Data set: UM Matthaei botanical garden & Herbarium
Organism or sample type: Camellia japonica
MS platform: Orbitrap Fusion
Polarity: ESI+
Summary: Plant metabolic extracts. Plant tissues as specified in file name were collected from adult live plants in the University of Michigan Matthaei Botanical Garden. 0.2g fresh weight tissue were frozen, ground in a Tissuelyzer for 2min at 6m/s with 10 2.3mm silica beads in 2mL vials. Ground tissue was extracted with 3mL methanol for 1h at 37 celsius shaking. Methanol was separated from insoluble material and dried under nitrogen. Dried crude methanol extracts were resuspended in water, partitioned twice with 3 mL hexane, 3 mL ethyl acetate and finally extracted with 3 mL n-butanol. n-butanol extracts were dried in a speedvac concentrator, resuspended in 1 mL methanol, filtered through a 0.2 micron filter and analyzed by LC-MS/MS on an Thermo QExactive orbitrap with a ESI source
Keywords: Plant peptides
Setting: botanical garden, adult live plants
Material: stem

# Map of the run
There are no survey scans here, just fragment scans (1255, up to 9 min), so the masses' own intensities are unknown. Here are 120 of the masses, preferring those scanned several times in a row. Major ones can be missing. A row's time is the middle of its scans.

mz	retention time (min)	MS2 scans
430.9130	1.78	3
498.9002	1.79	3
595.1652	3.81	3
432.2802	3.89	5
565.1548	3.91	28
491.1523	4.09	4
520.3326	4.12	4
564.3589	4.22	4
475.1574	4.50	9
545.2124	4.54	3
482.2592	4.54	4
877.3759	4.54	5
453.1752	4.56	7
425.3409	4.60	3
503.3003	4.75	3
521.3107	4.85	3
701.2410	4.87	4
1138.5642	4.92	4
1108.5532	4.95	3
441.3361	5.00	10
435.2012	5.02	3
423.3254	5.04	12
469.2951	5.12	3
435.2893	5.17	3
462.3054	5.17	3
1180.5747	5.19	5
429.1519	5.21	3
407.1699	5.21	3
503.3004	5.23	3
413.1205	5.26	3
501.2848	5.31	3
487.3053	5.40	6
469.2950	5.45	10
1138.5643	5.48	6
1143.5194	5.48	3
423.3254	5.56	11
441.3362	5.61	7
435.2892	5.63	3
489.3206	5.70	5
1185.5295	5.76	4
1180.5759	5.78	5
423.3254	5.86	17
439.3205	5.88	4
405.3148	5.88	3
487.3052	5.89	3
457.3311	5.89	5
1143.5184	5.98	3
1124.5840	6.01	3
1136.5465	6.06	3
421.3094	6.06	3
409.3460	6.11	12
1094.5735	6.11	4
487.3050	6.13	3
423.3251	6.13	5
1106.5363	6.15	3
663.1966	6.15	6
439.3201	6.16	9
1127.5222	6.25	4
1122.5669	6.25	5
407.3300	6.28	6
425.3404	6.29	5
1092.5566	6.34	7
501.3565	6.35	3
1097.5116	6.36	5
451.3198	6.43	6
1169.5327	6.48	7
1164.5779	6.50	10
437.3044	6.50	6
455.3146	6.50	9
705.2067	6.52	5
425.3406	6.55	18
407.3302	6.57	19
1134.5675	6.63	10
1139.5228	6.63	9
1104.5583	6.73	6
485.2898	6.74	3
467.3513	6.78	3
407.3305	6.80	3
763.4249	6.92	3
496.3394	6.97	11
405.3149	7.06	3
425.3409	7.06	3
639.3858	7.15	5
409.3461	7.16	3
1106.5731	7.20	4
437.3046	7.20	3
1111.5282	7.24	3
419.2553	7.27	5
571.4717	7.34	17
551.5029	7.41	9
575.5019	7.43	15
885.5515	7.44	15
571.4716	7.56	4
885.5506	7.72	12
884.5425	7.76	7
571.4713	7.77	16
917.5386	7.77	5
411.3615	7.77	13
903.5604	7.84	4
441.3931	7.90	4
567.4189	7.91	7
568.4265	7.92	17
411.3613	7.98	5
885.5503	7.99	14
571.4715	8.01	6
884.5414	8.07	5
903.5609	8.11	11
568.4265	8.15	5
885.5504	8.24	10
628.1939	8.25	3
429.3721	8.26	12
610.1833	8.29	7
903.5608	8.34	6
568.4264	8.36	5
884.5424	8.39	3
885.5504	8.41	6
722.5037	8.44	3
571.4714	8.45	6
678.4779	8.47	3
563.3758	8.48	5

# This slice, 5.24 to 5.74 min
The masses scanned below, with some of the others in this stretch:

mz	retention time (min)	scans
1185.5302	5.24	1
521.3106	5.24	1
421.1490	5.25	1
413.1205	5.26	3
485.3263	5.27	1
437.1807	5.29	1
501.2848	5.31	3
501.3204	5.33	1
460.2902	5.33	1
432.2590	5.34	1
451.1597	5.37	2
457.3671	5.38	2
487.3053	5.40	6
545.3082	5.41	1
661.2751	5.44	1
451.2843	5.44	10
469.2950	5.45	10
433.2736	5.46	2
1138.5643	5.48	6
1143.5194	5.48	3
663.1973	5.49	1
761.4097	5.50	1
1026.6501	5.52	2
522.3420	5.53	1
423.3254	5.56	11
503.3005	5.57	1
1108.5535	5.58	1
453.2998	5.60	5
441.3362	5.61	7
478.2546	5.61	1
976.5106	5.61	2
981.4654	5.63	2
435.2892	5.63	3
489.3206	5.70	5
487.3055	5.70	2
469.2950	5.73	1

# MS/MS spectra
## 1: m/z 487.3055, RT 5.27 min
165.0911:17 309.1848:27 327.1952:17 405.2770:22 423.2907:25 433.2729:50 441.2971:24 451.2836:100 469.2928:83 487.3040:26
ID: Fragments: 451.2836 C29H39O4+, 433.2729 C29H37O3+, 423.2907 C28H39O3+, 327.1952 C21H27O3+, 309.1848 C21H25O2+, 165.0911 C10H13O2+. Ion formula C29H43O6+; adduct and structure open.

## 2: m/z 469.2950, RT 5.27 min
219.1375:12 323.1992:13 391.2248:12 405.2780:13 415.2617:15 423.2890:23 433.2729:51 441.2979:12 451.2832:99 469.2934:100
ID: Ion formula C29H41O5+; adduct and structure open.

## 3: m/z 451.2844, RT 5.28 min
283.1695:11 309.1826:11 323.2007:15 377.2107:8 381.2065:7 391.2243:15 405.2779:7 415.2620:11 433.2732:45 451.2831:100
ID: Precursor loses H2O to 433.2732, CH2O2 to 405.2779. Fragments: 433.2732 C29H37O3+, 415.2620 C29H35O2+, 323.2007 C22H27O2+, 283.1695 C19H23O2+. Tentative composition C29H39O4+.
Structure candidates for C29H40O5 [M+H-H2O]+, most likely first:
  Antcin B, C=C(CCC(C)C1CCC2C3=C(C(=O)CC21C)C1(C)CCC(=O)C(C)C1CC3=O)C(C)C(=O)O 0.14
  not listed 0.86

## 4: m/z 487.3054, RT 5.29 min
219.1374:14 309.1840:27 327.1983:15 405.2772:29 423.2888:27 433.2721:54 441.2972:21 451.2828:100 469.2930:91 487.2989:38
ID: Fragments: 469.2930 C29H41O5+, 451.2828 C29H39O4+, 433.2721 C29H37O3+, 309.1840 C21H25O2+. Ion formula C29H43O6+; adduct and structure open.

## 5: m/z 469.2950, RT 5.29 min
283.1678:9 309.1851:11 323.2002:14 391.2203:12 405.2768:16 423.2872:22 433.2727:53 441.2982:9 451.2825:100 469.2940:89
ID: Fragment formulas: 451.2825 C29H39O4+, 441.2982 C28H41O4+, 433.2727 C29H37O3+, 323.2002 C22H27O2+, 309.1851 C21H25O2+. Ion formula C29H41O5+; adduct and structure open.

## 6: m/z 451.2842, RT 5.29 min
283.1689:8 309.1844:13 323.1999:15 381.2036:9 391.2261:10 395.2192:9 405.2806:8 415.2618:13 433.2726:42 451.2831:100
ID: Assigned product ions: 433.2726 C29H37O3+, 323.1999 C22H27O2+. Ion formula C29H39O4+; adduct and structure open.

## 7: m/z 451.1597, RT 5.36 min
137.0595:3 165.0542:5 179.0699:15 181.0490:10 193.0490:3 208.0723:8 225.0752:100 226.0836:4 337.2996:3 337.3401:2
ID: Peaks explained: 225.0752 C11H13O5+, 179.0699 C10H11O3+. Ion formula C22H27O10+; adduct and structure open.

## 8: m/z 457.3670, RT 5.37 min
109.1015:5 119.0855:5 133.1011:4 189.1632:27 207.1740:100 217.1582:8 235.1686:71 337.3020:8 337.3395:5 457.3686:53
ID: Peaks explained: 235.1686 C15H23O2+, 217.1582 C15H21O+, 207.1740 C14H23O+, 189.1632 C14H21+, 119.0855 C9H11+, 109.1015 C8H13+. Likely formula C30H48O3 ([M+H]+, ion C30H49O3+).
Structure candidates for C30H48O3 [M+H]+, most likely first:
  Glycyrrhetol, CC1(CO)CCC2(C)CCC3(C)C(=CC(=O)C4C5(C)CCC(O)C(C)(C)C5CCC43C)C2C1 0.06
  Oleanolic acid, CC1(C)CCC2(C(=O)O)CCC3(C)C(=CCC4C5(C)CCC(O)C(C)(C)C5CCC43C)C2C1 0.04
  16-Deoxysaikogenin F, CC1(C)CCC23CCC4(C)C5(C)CCC6C(C)(CO)C(O)CCC6(C)C5C=CC4(OC2)C3C1 0.03
  not listed 0.87

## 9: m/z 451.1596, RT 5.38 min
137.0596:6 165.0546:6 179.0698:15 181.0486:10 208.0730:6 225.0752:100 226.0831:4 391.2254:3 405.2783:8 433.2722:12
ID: Peaks explained: 225.0752 C11H13O5+, 179.0698 C10H11O3+, 165.0546 C9H9O3+, 137.0596 C8H9O2+. Likely formula C22H26O10 ([M+H]+, ion C22H27O10+).
Structure candidates for C22H26O10 [M+H]+, most likely first:
  COc1cc(C(=O)C(CO)Oc2c(OC)cc(C(=O)CCO)cc2OC)cc(OC)c1O (in silico) 0.12
  COc1cc(C(=O)CC(O)Oc2c(OC)cc(C(=O)CCO)cc2OC)cc(OC)c1O 0.03
  not listed 0.85

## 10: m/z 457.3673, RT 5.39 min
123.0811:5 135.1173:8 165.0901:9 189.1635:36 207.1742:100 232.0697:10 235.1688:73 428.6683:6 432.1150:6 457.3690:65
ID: Fragments: 235.1688 C15H23O2+, 207.1742 C14H23O+, 189.1635 C14H21+, 135.1173 C10H15+. Likely formula C30H48O3 ([M+H]+, ion C30H49O3+).
Structure candidates for C30H48O3 [M+H]+, most likely first:
  Glycyrrhetol, CC1(CO)CCC2(C)CCC3(C)C(=CC(=O)C4C5(C)CCC(O)C(C)(C)C5CCC43C)C2C1 0.06
  Oleanolic acid, CC1(C)CCC2(C(=O)O)CCC3(C)C(=CCC4C5(C)CCC(O)C(C)(C)C5CCC43C)C2C1 0.04
  16-Deoxysaikogenin F, CC1(C)CCC23CCC4(C)C5(C)CCC6C(C)(CO)C(O)CCC6(C)C5C=CC4(OC2)C3C1 0.03
  not listed 0.87

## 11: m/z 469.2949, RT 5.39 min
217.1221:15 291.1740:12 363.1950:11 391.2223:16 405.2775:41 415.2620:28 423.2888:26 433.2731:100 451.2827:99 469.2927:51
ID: Peaks explained: 451.2827 C29H39O4+, 433.2731 C29H37O3+, 423.2888 C28H39O3+, 415.2620 C29H35O2+, 405.2775 C28H37O2+, 217.1221 C14H17O2+. Ion formula C29H41O5+; adduct and structure open.

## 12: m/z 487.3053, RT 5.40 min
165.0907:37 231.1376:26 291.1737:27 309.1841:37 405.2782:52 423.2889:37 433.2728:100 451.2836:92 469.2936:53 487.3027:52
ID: Precursor loses H2O to 469.2936, 2 H2O to 451.2836, 3 H2O to 433.2728, CH2O2 + H2O to 423.2889. Formula: undetermined. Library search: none.

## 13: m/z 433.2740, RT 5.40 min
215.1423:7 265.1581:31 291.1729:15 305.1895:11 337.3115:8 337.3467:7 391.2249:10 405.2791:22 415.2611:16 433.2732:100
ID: Ion formula C29H37O3+; adduct and structure open. Another ion of the same compound would help confirm this.

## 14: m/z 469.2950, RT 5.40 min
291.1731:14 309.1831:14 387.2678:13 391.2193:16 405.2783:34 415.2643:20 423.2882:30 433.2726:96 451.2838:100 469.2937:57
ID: Assigned ions: 451.2838 C29H39O4+, 433.2726 C29H37O3+, 405.2783 C28H37O2+. Ion formula C29H41O5+; adduct and structure open.

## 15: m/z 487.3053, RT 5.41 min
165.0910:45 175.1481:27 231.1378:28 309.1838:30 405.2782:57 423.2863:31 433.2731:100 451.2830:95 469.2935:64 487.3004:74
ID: Precursor loses H2O to 469.2935, 2 H2O to 451.2830, 3 H2O to 433.2731. Formula: undetermined. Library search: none.

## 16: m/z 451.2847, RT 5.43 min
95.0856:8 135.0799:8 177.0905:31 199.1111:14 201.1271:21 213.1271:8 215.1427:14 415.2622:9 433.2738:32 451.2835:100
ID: Assigned product ions: 433.2738 C29H37O3+, 177.0905 C11H13O2+. Ion formula C29H39O4+; adduct and structure open.

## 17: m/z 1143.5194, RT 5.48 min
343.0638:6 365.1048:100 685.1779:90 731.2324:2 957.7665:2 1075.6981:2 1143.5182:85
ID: Fragment formulas: 685.1779 C24H38NaO21+, 365.1048 C12H22NaO11+. [M+Na]+ of C53H84O25; a weak lead is Saponarioside G, CC1(C)CCC2(C(=O)OC3OC(COC4OC(CO)C(O)C(O)C4O)C(O)C(OC4OC(CO)C(O)C(O)C4O)C3O)C(O)CC3(C)C(=CCC4C5(C)CCC(OC6OCC(O)C(O)C6O)C(C)(C(=O)O)C5CCC43C)C2C1 or something close to it.
Structure candidates for C53H84O25 [M+Na]+, most likely first:
  Saponarioside G, CC1(C)CCC2(C(=O)OC3OC(COC4OC(CO)C(O)C(O)C4O)C(O)C(OC4OC(CO)C(O)C(O)C4O)C3O)C(O)CC3(C)C(=CCC4C5(C)CCC(OC6OCC(O)C(O)C6O)C(C)(C(=O)O)C5CCC43C)C2C1 0.06
  CC1(CO)CCC2(C(=O)OC3OC(COC4OCC(O)C(O)C4O)C(O)C(OC4OC(CO)C(O)C(O)C4O)C3O)CCC3(C)C(=CCC4C5(C)CCC(OC6OC(CO)C(O)C(O)C6O)C(C)(C(=O)O)C5CCC43C)C2C1 0.03
  CC1OC(OC2C(OC(=O)C34CCC(C)(C)CC3C3=CCC5C6(C)CC(O)C(OC7OC(CO)C(O)C(OC8OC(CO)C(O)C(O)C8O)C7O)C(C)(C(=O)O)C6CCC5(C)C3(C)CC4O)OCC(O)C2O)C(O)C(O)C1O 0.03
  not listed 0.88

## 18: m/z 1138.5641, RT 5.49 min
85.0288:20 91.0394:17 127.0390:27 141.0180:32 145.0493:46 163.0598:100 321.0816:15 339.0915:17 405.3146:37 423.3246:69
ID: Appears at about the same time as scan 17, and together they fit one molecule, C53H84O25, as [M+Na]+ there and [M+NH4]+ here. So this ion is probably C53H88NO25+.

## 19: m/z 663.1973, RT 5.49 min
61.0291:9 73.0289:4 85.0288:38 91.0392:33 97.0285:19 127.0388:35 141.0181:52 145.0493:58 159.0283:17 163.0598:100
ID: Ion formula C24H39O21+; adduct and structure open. Likely class: Organooxygen compounds.

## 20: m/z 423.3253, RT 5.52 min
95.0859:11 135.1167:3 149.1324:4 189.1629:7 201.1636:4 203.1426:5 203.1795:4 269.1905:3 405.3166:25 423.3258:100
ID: Assigned ions: 405.3166 C29H41O+, 203.1795 C15H23+, 203.1426 C14H19O+, 201.1636 C15H21+, 149.1324 C11H17+, 95.0859 C7H11+. Ion formula C29H43O2+; adduct and structure open. Possibly formed in the source.

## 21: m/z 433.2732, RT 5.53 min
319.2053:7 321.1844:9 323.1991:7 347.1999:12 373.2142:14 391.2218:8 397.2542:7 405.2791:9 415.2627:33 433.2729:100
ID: Ion formula C29H37O3+; adduct and structure open. Possibly formed in the source.

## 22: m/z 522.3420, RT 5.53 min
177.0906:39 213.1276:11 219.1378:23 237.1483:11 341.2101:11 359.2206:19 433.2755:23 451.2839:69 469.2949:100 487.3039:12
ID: Precursor loses H2O + NH3 to 487.3039. Assigned product ions: 469.2949 C29H41O5+, 451.2839 C29H39O4+, 433.2755 C29H37O3+, 359.2206 C22H31O4+, 219.1378 C14H19O2+, 177.0906 C11H13O2+. Tentative composition C29H48NO7+.

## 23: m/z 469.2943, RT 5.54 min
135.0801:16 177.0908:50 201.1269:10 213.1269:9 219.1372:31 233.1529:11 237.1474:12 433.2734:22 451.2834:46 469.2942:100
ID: Peaks explained: 451.2834 C29H39O4+, 177.0908 C11H13O2+. Ion formula C29H41O5+; adduct and structure open.

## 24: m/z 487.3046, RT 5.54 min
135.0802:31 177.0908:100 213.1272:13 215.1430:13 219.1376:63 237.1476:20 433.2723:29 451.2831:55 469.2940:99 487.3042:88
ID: Precursor loses H2O to 469.2940, 2 H2O to 451.2831, 3 H2O to 433.2723. Peaks explained: 469.2940 C29H41O5+, 219.1376 C14H19O2+, 177.0908 C11H13O2+. Tentative composition C29H43O6+.

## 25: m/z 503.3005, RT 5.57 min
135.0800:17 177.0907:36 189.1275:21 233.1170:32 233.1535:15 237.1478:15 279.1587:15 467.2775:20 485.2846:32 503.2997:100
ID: Assigned product ions: 467.2775 C29H39O5+, 233.1170 C14H17O3+, 189.1275 C13H17O+, 177.0907 C11H13O2+. Ion formula C29H43O7+; adduct and structure open.

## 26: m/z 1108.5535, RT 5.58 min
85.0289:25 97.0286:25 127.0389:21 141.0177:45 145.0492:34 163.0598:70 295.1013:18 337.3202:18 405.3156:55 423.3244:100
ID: Assigned ions: 423.3244 C29H43O2+, 163.0598 C6H11O5+. Likely formula C52H82O24 ([M+NH4]+, ion C52H86NO24+).

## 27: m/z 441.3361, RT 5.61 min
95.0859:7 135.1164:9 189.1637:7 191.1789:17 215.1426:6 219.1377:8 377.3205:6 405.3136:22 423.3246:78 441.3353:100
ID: Fragments: 423.3246 C29H43O2+, 405.3136 C29H41O+, 191.1789 C14H23+, 135.1164 C10H15+. Ion formula C29H45O3+; adduct and structure open.

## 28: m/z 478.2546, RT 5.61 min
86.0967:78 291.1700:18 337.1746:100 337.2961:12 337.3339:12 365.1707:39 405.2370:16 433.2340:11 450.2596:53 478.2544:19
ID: Precursor loses CO to 450.2596, CH3NO to 433.2340. Small ions: 86.0967 C5H12N+. Often a marker: 86.0967 (leucine or isoleucine immonium); isomers are possible. Formula candidates: C24H36N3O7+ 0.29. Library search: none.

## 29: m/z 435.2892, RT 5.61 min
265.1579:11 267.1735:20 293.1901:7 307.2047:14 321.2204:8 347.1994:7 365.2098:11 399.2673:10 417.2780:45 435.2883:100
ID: Fragments: 417.2780 C29H37O2+, 399.2673 C29H35O+, 365.2098 C24H29O3+, 307.2047 C22H27O+, 267.1735 C19H23O+, 265.1579 C19H21O+. Tentative composition C29H39O3+.

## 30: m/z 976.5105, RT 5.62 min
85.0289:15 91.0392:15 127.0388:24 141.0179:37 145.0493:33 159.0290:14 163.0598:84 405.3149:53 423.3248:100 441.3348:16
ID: Likely formula C47H74O20 ([M+NH4]+, ion C47H78NO20+).

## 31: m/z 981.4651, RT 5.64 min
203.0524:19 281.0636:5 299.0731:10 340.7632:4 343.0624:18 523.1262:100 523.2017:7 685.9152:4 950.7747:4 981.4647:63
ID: Appears at about the same time as scan 30, and together they fit one molecule, C47H74O20, as [M+NH4]+ there and [M+Na]+ here. So this ion is probably C47H74NaO20+.

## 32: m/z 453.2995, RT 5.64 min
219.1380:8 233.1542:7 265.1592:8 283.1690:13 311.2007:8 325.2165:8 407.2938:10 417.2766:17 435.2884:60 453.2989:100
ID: Assigned product ions: 435.2884 C29H39O3+, 407.2938 C28H39O2+, 325.2165 C22H29O2+, 283.1690 C19H23O2+. Ion formula C29H41O4+; adduct and structure open.

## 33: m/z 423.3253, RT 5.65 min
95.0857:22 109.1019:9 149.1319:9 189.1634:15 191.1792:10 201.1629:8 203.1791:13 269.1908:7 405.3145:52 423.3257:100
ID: Fragment formulas: 405.3145 C29H41O+, 189.1634 C14H21+, 95.0857 C7H11+. Ion formula C29H43O2+; adduct and structure open.

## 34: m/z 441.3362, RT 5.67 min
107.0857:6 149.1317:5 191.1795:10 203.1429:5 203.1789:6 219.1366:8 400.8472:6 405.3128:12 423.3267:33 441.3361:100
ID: Assigned product ions: 423.3267 C29H43O2+, 203.1789 C15H23+, 191.1795 C14H23+, 107.0857 C8H11+. Ion formula C29H45O3+; adduct and structure open.
Structure candidates for C29H44O3 [M+H]+, most likely first:
  CC12CCC3(CCC4(C)C(=C3C1)CCC1C3(C)CCC(O)C(C)(C)C3CCC14C)C(=O)O2 0.05
  Pfaffic acid, CC12CCC3(C(=O)O)C(C1)C1=CCC4C5(C)CCC(O)C(C)(C)C5CCC4(C)C1(C)CC23 0.04
  CC(=O)C1=C2C3CCC4C5(C)CCC(O)C(C)(C)C5CCC4(C)C3(C)CCC2(C)CC1=O 0.03
  not listed 0.88

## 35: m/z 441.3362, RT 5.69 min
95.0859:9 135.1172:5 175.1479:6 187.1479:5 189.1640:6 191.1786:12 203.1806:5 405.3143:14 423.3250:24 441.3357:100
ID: Fragment formulas: 423.3250 C29H43O2+, 405.3143 C29H41O+. Ion formula C29H45O3+; adduct and structure open.
Structure candidates for C29H44O3 [M+H]+, most likely first:
  CC12CC(C(=O)O)C3C(C1)C1=CCC4C5(C)CCC(O)C(C)(C)C5CCC4(C)C1(C)CC32 0.17
  CC(C)C1=C2C3CCC4C(C)(CCC5C(C)(C)C(O)CCC54C)C3CCC2(C=O)CC1=O 0.10
  Pfaffic acid, CC12CCC3(C(=O)O)C(C1)C1=CCC4C5(C)CCC(O)C(C)(C)C5CCC4(C)C1(C)CC23 0.08
  CC(=O)C1=C2C3CCC4C5(C)CCC(O)C(C)(C)C5CCC4(C)C3(C)CCC2(C)CC1=O 0.06
  CC1C(=O)CCC2(C)C1CCC1(C)C2CC=C2C3CC(C)(C)CC(C(=O)O)C3CCC21C 0.03
  not listed 0.56

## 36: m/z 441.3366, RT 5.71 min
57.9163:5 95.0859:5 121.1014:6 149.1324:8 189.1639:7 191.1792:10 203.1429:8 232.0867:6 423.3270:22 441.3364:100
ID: Fragment formulas: 423.3270 C29H43O2+, 191.1792 C14H23+. Ion formula C29H45O3+; adduct and structure open.

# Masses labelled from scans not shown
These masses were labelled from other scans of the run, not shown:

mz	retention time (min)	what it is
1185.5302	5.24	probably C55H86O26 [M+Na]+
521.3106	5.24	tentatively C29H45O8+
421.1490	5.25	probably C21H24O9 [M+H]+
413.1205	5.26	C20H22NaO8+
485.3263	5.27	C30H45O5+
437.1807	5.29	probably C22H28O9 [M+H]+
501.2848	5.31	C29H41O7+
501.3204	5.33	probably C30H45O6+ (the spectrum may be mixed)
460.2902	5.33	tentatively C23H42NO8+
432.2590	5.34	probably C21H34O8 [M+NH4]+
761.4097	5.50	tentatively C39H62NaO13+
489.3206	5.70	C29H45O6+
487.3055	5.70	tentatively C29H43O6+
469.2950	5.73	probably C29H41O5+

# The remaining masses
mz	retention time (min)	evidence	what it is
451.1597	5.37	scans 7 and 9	probably C22H26O10 [M+H]+
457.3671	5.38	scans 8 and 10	probably C30H48O3 [M+H]+
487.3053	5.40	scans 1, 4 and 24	C29H43O6+
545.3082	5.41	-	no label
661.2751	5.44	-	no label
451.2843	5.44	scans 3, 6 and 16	tentatively C29H39O4+
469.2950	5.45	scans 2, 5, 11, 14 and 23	C29H41O5+
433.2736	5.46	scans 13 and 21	probably C29H37O3+
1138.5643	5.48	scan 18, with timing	probably [M+NH4]+ of the molecule that gives 1143.5194 (tentatively Saponarioside G or an isomer)
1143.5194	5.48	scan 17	tentatively Saponarioside G or an isomer, C53H84O25 [M+Na]+
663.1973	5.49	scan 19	C24H39O21+
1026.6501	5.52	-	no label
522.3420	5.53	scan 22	tentatively C29H48NO7+
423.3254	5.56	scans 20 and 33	C29H43O2+
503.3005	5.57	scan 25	C29H43O7+
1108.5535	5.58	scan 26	probably C52H82O24 [M+NH4]+
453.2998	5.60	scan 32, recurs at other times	C29H41O4+ (perhaps background, or a peak's tail)
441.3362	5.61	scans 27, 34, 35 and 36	C29H45O3+
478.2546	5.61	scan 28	no label
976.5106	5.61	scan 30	probably C47H74O20 [M+NH4]+
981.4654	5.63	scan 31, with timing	probably [M+Na]+ of the molecule that gives 976.5106 (C47H74O20)
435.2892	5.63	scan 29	tentatively C29H39O3+

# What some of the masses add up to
- At 5.48 min, 2 masses probably come from one molecule, tentatively Saponarioside G or an isomer (C53H84O25): 1143.5194 [M+Na]+ and 1138.5643 [M+NH4]+.
- At 5.61 min, 2 masses probably come from one molecule, C47H74O20: 976.5106 [M+NH4]+ and 981.4654 [M+Na]+.